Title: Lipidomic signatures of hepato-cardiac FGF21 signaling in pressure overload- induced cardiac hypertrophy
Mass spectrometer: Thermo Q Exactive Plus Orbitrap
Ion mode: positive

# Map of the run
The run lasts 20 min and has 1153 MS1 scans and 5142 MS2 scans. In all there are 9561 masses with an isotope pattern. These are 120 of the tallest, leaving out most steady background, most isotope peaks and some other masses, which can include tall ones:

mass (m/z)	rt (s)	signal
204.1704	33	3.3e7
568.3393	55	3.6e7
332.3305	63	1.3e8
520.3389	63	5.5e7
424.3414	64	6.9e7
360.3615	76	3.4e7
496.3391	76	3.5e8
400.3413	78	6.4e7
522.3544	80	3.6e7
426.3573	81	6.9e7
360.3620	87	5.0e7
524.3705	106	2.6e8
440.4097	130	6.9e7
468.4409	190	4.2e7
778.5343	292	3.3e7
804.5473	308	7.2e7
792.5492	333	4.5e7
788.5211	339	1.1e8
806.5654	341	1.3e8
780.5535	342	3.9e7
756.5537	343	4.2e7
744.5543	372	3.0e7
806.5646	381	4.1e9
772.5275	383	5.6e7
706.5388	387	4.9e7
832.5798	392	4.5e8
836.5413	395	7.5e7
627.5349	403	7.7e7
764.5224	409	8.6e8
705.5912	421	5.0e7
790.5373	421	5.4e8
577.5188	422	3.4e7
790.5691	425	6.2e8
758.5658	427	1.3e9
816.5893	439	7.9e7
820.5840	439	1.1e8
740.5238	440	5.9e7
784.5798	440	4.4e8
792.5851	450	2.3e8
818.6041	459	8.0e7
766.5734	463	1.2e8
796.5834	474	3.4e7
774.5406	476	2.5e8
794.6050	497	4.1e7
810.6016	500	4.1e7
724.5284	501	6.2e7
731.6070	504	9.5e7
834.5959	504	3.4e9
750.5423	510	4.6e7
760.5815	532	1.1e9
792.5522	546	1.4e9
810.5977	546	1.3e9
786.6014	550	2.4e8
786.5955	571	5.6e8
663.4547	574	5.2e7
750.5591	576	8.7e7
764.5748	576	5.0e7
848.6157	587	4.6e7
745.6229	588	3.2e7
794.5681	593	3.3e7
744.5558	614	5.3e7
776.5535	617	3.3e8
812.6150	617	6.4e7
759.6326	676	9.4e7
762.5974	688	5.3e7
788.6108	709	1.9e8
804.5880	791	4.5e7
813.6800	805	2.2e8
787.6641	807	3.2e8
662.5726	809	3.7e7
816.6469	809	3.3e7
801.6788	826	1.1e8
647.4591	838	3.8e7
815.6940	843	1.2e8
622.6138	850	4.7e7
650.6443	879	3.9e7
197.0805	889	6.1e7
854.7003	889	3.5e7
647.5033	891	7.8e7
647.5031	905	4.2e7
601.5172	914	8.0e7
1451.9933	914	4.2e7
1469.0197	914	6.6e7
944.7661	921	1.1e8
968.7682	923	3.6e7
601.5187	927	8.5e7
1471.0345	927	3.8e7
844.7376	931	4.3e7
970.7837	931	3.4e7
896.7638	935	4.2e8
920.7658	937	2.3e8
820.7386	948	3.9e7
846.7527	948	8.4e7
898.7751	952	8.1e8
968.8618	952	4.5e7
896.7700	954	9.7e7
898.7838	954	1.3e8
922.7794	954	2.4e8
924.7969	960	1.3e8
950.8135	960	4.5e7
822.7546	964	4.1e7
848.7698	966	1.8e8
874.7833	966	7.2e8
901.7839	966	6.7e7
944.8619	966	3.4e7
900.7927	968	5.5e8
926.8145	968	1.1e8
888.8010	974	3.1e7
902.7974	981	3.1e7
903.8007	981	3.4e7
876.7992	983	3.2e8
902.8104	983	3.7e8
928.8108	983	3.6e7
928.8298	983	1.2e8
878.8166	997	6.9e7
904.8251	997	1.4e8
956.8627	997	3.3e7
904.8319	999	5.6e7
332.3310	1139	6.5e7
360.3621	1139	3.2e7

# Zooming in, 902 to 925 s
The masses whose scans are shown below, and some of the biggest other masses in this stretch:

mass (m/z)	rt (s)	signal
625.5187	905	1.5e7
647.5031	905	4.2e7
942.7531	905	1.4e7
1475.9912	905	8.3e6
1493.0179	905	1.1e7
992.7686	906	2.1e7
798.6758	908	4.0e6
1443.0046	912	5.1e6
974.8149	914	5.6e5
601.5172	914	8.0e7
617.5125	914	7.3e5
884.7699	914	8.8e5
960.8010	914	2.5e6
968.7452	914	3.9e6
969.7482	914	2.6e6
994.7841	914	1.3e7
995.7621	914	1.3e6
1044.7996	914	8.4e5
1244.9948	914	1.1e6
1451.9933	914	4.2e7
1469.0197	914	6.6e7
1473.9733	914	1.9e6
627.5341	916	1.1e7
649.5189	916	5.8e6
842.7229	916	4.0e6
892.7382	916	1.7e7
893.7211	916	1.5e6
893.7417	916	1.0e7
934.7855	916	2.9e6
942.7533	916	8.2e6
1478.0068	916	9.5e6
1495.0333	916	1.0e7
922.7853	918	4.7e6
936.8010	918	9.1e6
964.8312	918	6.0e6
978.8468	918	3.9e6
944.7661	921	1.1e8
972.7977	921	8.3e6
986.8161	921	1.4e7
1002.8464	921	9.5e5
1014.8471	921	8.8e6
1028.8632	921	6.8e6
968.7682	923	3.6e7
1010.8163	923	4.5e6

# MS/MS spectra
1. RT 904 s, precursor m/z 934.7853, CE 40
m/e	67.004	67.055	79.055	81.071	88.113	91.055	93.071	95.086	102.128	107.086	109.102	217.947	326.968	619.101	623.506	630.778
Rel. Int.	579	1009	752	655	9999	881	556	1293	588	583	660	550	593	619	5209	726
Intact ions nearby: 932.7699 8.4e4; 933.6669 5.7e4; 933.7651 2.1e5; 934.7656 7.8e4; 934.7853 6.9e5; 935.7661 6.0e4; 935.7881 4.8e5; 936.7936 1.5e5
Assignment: The ion is C60H104NO6+.
Assigned peaks:
- 623.506 C41H67O4+
- 109.102 C8H13+
- 107.086 C8H11+
- 95.086 C7H11+
- 93.071 C7H9+
- 91.055 C7H7+
- 81.071 C6H9+
- 79.055 C6H7+
- 67.055 C5H7+

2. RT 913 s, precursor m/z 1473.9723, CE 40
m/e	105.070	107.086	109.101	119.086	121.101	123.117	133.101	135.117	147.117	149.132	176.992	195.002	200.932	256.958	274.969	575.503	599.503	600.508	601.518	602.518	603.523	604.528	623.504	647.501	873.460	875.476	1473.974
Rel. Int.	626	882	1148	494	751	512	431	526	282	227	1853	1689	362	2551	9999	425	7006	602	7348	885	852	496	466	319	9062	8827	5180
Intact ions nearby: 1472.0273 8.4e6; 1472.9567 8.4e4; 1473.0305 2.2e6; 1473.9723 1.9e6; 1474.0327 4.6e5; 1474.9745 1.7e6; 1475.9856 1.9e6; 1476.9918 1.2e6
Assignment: Probably CL 72:7, C81H144O17P2, as [M+Na]+. Much of the strong signal is not assigned to this ion.

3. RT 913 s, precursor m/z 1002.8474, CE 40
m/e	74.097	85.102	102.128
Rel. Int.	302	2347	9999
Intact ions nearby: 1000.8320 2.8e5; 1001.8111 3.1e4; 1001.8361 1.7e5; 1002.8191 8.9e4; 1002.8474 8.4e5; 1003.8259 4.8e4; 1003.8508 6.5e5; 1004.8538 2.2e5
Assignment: Low-mass fragments fit 102.128 C6H16N+, 85.102 C6H13+. No confident formula. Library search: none.

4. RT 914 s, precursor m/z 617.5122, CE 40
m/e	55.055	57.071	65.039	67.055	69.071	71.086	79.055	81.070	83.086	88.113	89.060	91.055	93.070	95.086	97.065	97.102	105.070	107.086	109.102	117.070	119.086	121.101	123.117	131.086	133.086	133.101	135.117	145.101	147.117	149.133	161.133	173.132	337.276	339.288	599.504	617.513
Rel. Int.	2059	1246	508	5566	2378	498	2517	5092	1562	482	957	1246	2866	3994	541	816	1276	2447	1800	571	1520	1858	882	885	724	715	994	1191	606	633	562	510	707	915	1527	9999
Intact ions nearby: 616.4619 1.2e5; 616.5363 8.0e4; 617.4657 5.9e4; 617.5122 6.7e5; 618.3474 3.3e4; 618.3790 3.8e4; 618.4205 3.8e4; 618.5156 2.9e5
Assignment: Ion formula probably C39H69O5+.
Assigned peaks:
- 617.513 C39H69O5+ (precursor)
- 599.504 C39H67O4+ (H2O lost)
- 337.276 C21H37O3+
- 161.133 C12H17+
- 149.133 C11H17+
- 147.117 C11H15+
- 145.101 C11H13+
- 135.117 C10H15+
- 133.101 C10H13+
- 131.086 C10H11+
- 123.117 C9H15+
- 121.101 C9H13+
- 119.086 C9H11+
- 117.070 C9H9+
- 109.102 C8H13+
- 107.086 C8H11+
- 105.070 C8H9+
- 97.102 C7H13+
- 97.065 C6H9O+
- 95.086 C7H11+
- 93.070 C7H9+
- 91.055 C7H7+
- 83.086 C6H11+
- 81.070 C6H9+
- 79.055 C6H7+
- 71.086 C5H11+
- 69.071 C5H9+
- 67.055 C5H7+
- 65.039 C5H5+
- 57.071 C4H9+
- 55.055 C4H7+

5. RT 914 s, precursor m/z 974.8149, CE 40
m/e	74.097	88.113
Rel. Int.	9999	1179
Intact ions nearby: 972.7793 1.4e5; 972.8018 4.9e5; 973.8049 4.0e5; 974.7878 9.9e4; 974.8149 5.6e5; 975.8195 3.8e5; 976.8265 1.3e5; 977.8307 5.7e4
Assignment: Ion formula probably C63H108NO6+. Likely class: Glycerolipids.

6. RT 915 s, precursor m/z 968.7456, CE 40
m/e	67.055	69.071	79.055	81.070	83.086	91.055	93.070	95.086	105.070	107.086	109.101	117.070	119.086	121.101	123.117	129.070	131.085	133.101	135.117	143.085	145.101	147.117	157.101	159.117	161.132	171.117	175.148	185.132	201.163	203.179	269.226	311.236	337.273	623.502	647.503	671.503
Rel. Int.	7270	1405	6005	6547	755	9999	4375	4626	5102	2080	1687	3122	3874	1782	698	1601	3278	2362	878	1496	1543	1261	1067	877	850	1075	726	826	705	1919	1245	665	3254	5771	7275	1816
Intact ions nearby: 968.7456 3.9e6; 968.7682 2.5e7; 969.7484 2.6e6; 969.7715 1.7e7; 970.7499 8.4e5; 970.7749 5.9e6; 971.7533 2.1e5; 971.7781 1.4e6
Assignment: Low-mass fragments fit 159.117 C12H15+, 157.101 C12H13+, 147.117 C11H15+, 145.101 C11H13+, 143.085 C11H11+, 135.117 C10H15+, 133.101 C10H13+, 131.085 C10H11+, 129.070 C10H9+, 123.117 C9H15+, 121.101 C9H13+, 119.086 C9H11+, 117.070 C9H9+, 109.101 C8H13+, 107.086 C8H11+, 105.070 C8H9+, 95.086 C7H11+, 93.070 C7H9+, 91.055 C7H7+, 83.086 C6H11+, 81.070 C6H9+, 79.055 C6H7+, 69.071 C5H9+, 67.055 C5H7+. No confident formula. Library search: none. The spectrum may be mixed.

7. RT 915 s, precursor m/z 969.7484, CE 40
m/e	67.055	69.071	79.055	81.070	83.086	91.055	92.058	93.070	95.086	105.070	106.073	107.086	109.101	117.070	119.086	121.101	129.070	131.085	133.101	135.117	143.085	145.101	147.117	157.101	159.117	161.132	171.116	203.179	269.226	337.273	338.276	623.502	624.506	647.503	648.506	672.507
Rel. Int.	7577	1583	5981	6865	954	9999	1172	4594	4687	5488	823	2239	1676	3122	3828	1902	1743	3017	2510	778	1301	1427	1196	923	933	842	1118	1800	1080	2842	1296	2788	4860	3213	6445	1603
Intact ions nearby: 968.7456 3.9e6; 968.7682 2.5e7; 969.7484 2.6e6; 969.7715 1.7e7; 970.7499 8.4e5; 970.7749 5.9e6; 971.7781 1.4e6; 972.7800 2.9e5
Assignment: Low-mass fragments fit 161.132 C12H17+, 159.117 C12H15+, 147.117 C11H15+, 145.101 C11H13+, 143.085 C11H11+, 135.117 C10H15+, 133.101 C10H13+, 131.085 C10H11+, 129.070 C10H9+, 121.101 C9H13+, 119.086 C9H11+, 117.070 C9H9+, 109.101 C8H13+, 107.086 C8H11+, 105.070 C8H9+, 95.086 C7H11+, 93.070 C7H9+, 91.055 C7H7+, 83.086 C6H11+, 81.070 C6H9+, 79.055 C6H7+, 69.071 C5H9+, 67.055 C5H7+. No confident formula. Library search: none. The spectrum may be mixed.

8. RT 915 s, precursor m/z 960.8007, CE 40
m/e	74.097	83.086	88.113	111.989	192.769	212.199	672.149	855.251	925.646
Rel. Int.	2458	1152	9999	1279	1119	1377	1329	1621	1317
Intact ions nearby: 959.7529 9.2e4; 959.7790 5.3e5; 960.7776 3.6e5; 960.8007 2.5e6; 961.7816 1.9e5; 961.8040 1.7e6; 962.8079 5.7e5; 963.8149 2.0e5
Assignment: Ion formula probably C60H107NNaO6+. This ion alone may not settle the call.
Assigned peaks:
- 88.113 C5H14N+
- 83.086 C6H11+
- 74.097 C4H12N+

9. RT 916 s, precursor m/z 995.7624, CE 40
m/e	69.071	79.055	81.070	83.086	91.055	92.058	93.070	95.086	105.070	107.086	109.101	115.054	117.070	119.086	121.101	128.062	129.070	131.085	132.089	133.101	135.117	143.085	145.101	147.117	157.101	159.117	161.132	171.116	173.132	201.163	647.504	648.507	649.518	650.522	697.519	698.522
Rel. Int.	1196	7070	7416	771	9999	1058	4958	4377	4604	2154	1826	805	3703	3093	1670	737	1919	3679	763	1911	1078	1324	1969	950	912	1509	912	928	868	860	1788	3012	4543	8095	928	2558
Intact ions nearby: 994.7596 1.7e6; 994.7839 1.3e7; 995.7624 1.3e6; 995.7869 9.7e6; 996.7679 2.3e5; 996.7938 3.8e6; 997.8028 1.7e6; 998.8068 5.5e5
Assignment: Low-mass fragments fit 159.117 C12H15+, 157.101 C12H13+, 147.117 C11H15+, 145.101 C11H13+, 143.085 C11H11+, 135.117 C10H15+, 133.101 C10H13+, 131.085 C10H11+, 129.070 C10H9+, 121.101 C9H13+, 119.086 C9H11+, 117.070 C9H9+, 115.054 C9H7+, 109.101 C8H13+, 107.086 C8H11+, 105.070 C8H9+, 95.086 C7H11+, 93.070 C7H9+, 91.055 C7H7+, 83.086 C6H11+, 81.070 C6H9+, 79.055 C6H7+, 69.071 C5H9+. No confident formula. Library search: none. The spectrum may be mixed.

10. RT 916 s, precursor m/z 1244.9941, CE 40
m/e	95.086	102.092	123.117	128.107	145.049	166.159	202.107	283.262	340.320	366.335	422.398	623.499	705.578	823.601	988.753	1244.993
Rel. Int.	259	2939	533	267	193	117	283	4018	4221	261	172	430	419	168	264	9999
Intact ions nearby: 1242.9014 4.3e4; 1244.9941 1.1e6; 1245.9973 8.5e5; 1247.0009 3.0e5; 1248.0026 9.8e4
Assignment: Low-mass fragments fit 123.117 C9H15+, 95.086 C7H11+. No confident formula. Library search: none.

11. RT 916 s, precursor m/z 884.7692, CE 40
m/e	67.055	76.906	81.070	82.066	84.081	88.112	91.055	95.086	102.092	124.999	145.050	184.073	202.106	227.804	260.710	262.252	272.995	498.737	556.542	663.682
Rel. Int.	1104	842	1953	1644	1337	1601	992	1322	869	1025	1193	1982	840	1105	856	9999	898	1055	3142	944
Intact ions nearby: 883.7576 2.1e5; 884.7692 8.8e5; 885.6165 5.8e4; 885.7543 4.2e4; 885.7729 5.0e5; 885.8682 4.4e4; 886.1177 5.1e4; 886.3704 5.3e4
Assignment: Ion formula probably C56H102NO6+.
Assigned peaks:
- 663.682 C48H87+
- 145.050 C6H9O4+
- 102.092 C5H12NO+
- 95.086 C7H11+
- 91.055 C7H7+
- 88.112 C5H14N+
- 84.081 C5H10N+
- 82.066 C5H8N+
- 81.070 C6H9+
- 67.055 C5H7+

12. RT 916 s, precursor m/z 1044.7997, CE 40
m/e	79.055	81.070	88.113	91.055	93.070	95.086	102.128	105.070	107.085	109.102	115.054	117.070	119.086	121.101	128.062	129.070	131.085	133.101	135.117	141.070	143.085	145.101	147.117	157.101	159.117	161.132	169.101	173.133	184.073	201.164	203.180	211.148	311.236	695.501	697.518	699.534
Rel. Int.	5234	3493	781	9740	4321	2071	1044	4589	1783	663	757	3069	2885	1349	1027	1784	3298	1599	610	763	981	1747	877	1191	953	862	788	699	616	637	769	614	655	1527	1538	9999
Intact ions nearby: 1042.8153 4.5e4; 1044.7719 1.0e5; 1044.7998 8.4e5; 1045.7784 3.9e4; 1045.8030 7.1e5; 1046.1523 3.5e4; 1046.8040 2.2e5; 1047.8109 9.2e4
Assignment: Ion formula probably C67H107NNaO6+. This ion alone may not settle the call.
Assigned peaks:
- 211.148 C16H19+
- 203.180 C15H23+
- 201.164 C15H21+
- 173.133 C13H17+
- 161.132 C12H17+
- 159.117 C12H15+
- 157.101 C12H13+
- 147.117 C11H15+
- 143.085 C11H11+
- 141.070 C11H9+
- 135.117 C10H15+
- 133.101 C10H13+
- 131.085 C10H11+
- 129.070 C10H9+
- 128.062 C10H8+•
- 121.101 C9H13+
- 119.086 C9H11+
- 117.070 C9H9+
- 115.054 C9H7+
- 109.102 C8H13+
- 107.085 C8H11+
- 105.070 C8H9+
- 102.128 C6H16N+
- 95.086 C7H11+
- 93.070 C7H9+
- 91.055 C7H7+
- 88.113 C5H14N+
- 81.070 C6H9+
- 79.055 C6H7+

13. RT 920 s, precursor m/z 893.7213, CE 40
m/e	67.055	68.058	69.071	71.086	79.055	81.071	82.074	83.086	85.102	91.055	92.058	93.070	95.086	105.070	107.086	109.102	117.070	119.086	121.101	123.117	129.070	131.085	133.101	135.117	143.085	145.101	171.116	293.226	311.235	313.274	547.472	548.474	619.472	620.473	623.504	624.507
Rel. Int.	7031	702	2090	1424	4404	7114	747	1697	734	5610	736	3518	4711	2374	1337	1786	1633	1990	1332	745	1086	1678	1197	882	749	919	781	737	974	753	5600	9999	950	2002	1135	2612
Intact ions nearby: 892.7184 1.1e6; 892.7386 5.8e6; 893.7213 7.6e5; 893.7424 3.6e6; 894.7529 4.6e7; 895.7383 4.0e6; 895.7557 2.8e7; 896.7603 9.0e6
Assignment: Low-mass fragments fit 145.101 C11H13+, 143.085 C11H11+, 135.117 C10H15+, 133.101 C10H13+, 131.085 C10H11+, 129.070 C10H9+, 123.117 C9H15+, 121.101 C9H13+, 119.086 C9H11+, 117.070 C9H9+, 109.102 C8H13+, 107.086 C8H11+, 105.070 C8H9+, 95.086 C7H11+, 93.070 C7H9+, 91.055 C7H7+, 85.102 C6H13+, 83.086 C6H11+, 81.071 C6H9+, 79.055 C6H7+, 71.086 C5H11+, 69.071 C5H9+, 67.055 C5H7+. No confident formula. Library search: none. The spectrum may be mixed.

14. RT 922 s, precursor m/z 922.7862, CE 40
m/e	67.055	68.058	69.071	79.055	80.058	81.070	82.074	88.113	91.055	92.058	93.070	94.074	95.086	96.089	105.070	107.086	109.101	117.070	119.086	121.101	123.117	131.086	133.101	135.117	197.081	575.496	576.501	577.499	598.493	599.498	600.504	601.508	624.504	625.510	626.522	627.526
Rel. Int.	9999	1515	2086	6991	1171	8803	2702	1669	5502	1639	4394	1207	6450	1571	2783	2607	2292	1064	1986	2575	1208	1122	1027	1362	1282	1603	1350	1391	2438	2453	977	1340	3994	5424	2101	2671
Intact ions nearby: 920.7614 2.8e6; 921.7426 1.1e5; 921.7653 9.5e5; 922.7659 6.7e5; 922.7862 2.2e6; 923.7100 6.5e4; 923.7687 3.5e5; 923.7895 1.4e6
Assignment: Ion formula probably C59H104NO6+.
Assigned peaks:
- 627.526 C40H69NO4+•
- 625.510 C40H67NO4+•
- 624.504 C40H66NO4+
- 601.508 C38H67NO4+•
- 577.499 C40H65O2+
- 576.501 C36H66NO4+
- 575.496 C36H65NO4+•
- 197.081 C10H13O4+
- 135.117 C10H15+
- 133.101 C10H13+
- 131.086 C10H11+
- 123.117 C9H15+
- 121.101 C9H13+
- 119.086 C9H11+
- 117.070 C9H9+
- 109.101 C8H13+
- 107.086 C8H11+
- 105.070 C8H9+
- 95.086 C7H11+
- 93.070 C7H9+
- 91.055 C7H7+
- 81.070 C6H9+
- 79.055 C6H7+
- 69.071 C5H9+
- 67.055 C5H7+

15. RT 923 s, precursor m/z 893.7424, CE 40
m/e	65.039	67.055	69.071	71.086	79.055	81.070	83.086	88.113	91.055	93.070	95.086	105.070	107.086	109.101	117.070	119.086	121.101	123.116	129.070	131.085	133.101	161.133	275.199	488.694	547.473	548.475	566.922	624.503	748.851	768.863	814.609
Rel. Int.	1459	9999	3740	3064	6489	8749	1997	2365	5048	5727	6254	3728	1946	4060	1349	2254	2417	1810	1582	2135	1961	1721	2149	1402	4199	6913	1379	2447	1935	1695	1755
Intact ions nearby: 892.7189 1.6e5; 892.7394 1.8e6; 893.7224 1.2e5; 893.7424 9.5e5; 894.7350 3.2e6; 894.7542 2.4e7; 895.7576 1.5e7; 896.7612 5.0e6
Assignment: The ion is C57H98NO6+. The selected precursor is its M+1 isotope peak.

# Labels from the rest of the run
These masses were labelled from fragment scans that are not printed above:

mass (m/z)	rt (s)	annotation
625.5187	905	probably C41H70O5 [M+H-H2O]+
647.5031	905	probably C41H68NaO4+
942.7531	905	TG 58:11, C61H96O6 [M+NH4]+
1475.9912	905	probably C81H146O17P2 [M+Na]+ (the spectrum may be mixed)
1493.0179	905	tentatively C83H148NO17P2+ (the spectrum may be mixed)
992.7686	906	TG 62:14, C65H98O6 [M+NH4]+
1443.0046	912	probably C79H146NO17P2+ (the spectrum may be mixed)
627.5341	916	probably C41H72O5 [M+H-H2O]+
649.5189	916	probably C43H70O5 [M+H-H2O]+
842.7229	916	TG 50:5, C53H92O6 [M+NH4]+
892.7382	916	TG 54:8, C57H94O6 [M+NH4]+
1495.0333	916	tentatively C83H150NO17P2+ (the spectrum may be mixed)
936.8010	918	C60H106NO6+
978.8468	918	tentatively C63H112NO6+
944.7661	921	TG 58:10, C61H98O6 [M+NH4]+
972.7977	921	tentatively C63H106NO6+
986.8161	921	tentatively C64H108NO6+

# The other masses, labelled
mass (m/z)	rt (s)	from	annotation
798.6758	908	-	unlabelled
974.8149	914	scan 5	tentatively C63H108NO6+
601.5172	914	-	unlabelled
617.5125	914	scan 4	tentatively C39H69O5+
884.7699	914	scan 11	tentatively C56H102NO6+
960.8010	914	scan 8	tentatively C60H107NNaO6+
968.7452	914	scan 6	unlabelled
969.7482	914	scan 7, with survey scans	probably an isotope peak of 968.7452
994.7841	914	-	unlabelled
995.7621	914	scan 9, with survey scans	probably an isotope peak of 994.7590
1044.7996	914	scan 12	tentatively C67H107NNaO6+
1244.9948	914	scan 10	unlabelled
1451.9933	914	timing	probably [M+H]+ of the molecule that gives 1473.9733 (likely CL 72:7)
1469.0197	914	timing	probably [M+NH4]+ of the molecule that gives 1473.9733 (likely CL 72:7)
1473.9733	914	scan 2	likely CL 72:7, C81H144O17P2 [M+Na]+ (the spectrum may be mixed)
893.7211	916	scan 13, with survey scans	probably an isotope peak of 892.7187
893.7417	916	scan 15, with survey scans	probably an isotope peak of 892.7382
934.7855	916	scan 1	C60H104NO6+
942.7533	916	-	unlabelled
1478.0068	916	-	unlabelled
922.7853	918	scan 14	tentatively C59H104NO6+
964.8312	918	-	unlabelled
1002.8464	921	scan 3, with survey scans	probably an isotope peak of 1000.8309
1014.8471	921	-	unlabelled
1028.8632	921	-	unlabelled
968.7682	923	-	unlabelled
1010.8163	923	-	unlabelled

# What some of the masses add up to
- At 914 s, 3 masses probably come from one molecule, likely CL 72:7 (C81H144O17P2): 1473.9733 [M+Na]+, 1451.9933 [M+H]+ and 1469.0197 [M+NH4]+.